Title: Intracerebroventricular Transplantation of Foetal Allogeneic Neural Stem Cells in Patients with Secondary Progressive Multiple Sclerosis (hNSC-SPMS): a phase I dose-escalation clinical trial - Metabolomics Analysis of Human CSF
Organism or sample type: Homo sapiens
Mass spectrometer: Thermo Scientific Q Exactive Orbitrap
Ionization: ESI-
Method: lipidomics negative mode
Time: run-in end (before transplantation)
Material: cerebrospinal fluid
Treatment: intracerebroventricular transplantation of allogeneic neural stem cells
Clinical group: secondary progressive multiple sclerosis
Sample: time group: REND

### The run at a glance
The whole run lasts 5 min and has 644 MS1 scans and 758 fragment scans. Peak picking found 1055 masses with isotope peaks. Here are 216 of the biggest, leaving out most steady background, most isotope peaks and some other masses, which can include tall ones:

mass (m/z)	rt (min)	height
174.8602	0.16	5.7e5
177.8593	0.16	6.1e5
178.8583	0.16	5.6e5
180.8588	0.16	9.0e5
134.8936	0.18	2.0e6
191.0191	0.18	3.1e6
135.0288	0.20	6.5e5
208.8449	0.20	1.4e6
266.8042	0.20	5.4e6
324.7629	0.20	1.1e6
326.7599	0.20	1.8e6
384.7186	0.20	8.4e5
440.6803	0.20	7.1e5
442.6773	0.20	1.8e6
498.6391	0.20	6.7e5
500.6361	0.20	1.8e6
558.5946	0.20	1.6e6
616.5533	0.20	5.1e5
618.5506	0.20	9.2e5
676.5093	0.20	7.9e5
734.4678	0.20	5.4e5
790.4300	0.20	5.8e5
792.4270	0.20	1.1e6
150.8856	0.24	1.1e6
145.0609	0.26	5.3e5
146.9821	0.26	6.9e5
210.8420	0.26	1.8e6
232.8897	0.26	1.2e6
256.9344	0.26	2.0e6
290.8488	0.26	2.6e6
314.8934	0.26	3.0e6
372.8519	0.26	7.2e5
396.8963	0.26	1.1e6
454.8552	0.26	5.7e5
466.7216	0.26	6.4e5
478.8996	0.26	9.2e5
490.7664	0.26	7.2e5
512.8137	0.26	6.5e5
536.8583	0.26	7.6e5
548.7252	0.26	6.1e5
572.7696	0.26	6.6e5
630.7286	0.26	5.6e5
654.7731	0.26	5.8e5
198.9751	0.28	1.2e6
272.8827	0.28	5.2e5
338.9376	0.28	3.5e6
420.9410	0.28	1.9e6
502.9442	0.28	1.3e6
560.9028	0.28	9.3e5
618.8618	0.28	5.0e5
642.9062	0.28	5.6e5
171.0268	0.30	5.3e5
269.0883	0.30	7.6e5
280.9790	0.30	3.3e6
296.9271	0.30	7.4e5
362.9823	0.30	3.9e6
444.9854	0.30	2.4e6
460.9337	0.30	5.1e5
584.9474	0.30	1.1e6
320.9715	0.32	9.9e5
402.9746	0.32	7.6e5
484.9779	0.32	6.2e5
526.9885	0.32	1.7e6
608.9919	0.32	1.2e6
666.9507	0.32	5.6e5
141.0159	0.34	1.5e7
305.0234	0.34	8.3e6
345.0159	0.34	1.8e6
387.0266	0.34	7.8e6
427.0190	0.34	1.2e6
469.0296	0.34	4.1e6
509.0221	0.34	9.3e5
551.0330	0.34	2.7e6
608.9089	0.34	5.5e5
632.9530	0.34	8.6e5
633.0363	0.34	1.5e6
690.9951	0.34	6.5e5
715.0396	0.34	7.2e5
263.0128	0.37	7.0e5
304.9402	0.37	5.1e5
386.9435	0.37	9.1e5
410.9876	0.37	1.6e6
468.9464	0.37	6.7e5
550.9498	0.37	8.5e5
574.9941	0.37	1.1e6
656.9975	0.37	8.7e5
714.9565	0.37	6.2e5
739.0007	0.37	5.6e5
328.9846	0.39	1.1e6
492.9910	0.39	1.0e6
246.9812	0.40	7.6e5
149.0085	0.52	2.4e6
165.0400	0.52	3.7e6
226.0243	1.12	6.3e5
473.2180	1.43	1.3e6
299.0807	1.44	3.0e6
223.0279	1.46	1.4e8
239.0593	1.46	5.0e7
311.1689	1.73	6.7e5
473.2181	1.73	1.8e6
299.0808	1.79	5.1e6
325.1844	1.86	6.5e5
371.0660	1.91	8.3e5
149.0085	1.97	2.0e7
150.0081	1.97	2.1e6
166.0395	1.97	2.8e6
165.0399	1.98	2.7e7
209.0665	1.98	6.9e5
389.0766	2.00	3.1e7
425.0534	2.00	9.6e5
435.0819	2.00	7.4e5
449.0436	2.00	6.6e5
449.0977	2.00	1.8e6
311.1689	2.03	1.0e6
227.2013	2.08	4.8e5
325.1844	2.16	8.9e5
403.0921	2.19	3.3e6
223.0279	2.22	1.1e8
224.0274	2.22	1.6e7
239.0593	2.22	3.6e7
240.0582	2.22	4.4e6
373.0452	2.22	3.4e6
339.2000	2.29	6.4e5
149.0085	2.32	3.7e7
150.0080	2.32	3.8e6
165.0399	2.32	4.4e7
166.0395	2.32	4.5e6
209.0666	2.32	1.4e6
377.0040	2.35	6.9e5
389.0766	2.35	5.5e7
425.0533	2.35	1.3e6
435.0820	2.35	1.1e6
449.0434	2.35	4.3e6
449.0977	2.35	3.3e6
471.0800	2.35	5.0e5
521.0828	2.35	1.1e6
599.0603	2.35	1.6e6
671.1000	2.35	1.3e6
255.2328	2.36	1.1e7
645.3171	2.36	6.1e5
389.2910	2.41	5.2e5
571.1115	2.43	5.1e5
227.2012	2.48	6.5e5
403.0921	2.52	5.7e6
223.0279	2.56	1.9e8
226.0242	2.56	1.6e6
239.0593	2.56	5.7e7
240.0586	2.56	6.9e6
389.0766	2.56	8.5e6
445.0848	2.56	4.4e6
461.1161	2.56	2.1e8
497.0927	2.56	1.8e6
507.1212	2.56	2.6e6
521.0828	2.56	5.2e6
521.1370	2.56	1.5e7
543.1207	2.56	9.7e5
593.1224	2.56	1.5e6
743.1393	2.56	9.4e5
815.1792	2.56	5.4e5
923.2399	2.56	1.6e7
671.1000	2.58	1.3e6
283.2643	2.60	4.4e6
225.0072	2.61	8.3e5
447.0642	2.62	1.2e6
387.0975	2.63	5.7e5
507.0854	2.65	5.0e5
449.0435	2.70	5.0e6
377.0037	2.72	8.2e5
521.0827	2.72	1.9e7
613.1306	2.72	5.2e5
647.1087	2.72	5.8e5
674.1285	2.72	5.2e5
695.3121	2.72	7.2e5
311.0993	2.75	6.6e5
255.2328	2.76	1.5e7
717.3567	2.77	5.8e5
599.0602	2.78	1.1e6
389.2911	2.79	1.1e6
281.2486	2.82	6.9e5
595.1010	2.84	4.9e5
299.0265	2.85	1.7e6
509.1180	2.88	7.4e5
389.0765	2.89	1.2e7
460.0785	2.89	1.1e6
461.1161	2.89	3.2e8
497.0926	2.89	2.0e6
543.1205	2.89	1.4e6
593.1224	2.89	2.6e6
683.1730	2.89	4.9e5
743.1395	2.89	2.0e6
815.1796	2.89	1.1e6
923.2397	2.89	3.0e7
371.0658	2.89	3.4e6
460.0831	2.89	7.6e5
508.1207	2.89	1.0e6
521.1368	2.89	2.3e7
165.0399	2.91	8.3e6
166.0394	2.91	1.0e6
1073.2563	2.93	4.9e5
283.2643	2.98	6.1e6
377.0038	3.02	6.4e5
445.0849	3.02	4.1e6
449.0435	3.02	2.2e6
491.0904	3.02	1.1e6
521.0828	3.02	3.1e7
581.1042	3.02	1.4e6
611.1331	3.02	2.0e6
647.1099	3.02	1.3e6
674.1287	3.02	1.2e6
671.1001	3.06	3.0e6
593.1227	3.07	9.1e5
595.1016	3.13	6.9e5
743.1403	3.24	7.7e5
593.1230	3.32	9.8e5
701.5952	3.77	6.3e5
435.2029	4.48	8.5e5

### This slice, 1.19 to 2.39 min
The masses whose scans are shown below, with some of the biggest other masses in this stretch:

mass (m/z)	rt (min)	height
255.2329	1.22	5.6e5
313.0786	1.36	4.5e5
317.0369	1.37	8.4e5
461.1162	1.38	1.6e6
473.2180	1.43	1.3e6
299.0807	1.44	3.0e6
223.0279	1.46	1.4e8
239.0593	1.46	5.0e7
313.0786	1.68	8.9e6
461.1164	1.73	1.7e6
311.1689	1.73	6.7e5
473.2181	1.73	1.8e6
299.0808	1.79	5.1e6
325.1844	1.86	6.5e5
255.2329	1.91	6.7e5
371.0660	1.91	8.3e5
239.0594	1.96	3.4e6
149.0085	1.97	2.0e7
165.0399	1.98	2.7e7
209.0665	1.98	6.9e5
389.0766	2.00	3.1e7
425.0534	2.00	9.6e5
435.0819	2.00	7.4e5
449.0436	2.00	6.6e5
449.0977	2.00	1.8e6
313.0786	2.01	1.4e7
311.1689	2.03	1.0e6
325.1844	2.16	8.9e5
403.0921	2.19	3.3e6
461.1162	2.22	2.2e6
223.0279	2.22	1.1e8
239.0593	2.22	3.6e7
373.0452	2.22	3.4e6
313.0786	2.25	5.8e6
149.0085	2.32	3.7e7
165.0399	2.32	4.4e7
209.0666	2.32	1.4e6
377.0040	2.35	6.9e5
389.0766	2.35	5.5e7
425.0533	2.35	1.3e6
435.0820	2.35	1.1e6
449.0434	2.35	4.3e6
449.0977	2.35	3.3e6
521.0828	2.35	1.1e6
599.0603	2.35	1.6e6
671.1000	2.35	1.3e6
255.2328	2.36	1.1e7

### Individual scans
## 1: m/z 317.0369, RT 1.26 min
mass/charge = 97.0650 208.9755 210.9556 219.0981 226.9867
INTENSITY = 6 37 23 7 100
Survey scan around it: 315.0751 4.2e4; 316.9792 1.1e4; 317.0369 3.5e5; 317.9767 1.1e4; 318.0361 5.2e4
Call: Likely inorganic or metal-containing ion. Confidence 0.80.

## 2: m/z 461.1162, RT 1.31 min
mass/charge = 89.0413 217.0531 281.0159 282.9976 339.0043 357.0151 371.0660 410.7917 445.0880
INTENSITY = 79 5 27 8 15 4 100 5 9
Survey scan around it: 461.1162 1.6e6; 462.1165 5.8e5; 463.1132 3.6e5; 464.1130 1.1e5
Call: Ranked ion formulas (unconfirmed): C25H19ClFN4O2-, score 0.14. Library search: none.

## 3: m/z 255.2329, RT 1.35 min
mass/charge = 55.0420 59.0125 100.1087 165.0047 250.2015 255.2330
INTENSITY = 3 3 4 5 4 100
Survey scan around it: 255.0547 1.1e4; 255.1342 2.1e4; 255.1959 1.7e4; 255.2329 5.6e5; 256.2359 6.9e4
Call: Tentative composition C16H31O2-.

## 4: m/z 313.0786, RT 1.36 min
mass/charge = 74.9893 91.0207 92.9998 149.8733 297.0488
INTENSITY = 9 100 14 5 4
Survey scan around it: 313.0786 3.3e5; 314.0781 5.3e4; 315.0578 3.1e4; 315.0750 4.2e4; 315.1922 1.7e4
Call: Ranked ion formulas (unconfirmed): C14H18ClN2O2S-, score 0.16. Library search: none.

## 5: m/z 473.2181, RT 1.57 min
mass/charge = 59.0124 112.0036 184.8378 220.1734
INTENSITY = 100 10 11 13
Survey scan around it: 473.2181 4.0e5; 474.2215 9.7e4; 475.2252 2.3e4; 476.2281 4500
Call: Tentative composition C26H33O8-. A better scan would help confirm this.

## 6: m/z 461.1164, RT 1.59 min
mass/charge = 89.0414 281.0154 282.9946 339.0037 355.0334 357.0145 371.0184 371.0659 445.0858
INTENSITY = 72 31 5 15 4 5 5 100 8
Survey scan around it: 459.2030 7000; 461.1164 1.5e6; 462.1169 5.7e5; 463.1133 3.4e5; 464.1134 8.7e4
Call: Ranked ion formulas (unconfirmed): C25H19ClFN4O2-, score 0.14. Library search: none.

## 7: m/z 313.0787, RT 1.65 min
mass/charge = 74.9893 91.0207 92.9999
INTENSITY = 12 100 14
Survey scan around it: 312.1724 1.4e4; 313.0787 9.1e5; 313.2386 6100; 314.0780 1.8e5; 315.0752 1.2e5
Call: Ranked ion formulas (unconfirmed): C14H18ClN2O2S-, score 0.13. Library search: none.

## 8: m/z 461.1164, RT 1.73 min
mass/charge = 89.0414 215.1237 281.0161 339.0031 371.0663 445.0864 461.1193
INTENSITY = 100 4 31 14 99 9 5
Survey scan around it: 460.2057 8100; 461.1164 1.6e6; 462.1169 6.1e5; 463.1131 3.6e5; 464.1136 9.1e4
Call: Ranked ion formulas (unconfirmed): C25H19ClFN4O2-, score 0.14. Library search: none.

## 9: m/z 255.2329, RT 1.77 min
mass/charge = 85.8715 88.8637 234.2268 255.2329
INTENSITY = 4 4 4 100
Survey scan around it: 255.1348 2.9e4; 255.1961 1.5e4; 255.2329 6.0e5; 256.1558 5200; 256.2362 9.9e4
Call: Tentative composition C16H31O2-.

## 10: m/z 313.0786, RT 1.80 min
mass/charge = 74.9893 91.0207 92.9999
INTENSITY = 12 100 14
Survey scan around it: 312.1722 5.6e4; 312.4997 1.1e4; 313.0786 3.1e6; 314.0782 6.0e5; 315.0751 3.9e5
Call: Ranked ion formulas (unconfirmed): C14H18ClN2O2S-, score 0.13. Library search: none.

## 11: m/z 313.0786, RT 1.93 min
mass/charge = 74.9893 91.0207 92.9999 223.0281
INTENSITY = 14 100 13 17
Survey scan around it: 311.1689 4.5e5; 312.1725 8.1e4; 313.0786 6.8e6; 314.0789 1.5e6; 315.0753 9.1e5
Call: Ranked ion formulas (unconfirmed): C14H18ClN2O2S-, score 0.08. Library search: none.

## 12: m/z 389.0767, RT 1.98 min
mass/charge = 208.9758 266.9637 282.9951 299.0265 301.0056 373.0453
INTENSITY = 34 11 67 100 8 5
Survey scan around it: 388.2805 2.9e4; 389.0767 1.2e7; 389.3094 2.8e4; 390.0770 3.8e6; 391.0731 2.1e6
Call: Ranked ion formulas (unconfirmed): C13H17N4O8S-, score 0.09. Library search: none.

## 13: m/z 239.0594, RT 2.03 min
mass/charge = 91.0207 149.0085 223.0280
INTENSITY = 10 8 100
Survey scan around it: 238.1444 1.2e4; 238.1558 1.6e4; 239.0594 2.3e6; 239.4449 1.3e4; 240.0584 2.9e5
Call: Ranked ion formulas (unconfirmed): C11H12ClN2O2-, score 0.19. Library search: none.

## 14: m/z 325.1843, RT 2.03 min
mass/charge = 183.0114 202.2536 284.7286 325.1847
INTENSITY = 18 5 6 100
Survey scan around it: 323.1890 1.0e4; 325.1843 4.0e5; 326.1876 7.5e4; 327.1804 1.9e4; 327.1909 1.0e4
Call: Tentative composition C18H29O3S-.

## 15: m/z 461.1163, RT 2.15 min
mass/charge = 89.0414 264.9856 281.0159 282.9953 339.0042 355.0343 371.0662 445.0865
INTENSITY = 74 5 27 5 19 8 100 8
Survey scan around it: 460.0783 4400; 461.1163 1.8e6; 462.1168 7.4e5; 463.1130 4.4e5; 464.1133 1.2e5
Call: Ranked ion formulas (unconfirmed): C25H19ClFN4O2-, score 0.14. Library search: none.

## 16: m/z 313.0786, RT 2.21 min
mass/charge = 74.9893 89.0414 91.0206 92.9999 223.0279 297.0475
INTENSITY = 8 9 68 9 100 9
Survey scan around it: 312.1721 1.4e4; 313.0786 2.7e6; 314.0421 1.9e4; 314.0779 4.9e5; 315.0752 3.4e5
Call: Ranked ion formulas (unconfirmed): C14H18ClN2O2S-, score 0.25. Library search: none.

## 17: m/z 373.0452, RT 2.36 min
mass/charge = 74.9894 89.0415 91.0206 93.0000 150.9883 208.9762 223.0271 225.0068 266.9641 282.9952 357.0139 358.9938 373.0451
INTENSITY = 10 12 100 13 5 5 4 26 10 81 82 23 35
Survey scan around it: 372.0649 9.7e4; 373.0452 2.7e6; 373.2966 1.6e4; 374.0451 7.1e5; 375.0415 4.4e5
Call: Ranked ion formulas (unconfirmed): C12H13N4O8S-, score 0.19. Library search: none.

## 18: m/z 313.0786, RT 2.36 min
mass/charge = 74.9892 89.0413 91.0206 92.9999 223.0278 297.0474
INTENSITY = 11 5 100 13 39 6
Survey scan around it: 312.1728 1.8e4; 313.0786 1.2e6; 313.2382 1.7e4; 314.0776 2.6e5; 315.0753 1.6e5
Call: Ranked ion formulas (unconfirmed): C14H18ClN2O2S-, score 0.30. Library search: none.

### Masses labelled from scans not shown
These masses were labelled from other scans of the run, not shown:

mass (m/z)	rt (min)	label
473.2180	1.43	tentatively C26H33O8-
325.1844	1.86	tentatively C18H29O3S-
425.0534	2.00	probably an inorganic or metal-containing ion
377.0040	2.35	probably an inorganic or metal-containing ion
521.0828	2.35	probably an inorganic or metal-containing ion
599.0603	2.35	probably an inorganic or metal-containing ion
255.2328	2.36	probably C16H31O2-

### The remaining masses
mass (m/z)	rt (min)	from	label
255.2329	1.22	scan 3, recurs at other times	tentatively C16H31O2- (perhaps background, or a peak's tail)
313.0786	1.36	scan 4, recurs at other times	not assigned (perhaps background, or a peak's tail)
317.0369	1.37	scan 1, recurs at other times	probably an inorganic or metal-containing ion (perhaps background, or a peak's tail)
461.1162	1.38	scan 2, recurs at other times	not assigned (perhaps background, or a peak's tail)
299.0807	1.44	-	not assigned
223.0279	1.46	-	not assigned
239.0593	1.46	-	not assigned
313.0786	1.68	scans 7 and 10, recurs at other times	not assigned (perhaps background, or a peak's tail)
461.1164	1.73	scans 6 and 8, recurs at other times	not assigned (perhaps background, or a peak's tail)
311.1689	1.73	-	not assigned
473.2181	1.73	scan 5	tentatively C26H33O8-
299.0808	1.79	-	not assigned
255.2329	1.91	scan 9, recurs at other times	tentatively C16H31O2- (perhaps background, or a peak's tail)
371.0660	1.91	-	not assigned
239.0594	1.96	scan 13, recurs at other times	not assigned (perhaps background, or a peak's tail)
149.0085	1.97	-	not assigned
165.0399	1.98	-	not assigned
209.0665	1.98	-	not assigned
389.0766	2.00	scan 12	not assigned
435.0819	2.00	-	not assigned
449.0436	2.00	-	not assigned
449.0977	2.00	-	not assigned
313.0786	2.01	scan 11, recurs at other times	not assigned (perhaps background, or a peak's tail)
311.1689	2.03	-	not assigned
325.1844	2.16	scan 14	tentatively C18H29O3S-
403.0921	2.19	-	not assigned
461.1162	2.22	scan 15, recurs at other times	not assigned (perhaps background, or a peak's tail)
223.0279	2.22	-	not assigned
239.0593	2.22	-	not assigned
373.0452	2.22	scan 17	not assigned
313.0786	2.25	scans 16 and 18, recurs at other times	not assigned (perhaps background, or a peak's tail)
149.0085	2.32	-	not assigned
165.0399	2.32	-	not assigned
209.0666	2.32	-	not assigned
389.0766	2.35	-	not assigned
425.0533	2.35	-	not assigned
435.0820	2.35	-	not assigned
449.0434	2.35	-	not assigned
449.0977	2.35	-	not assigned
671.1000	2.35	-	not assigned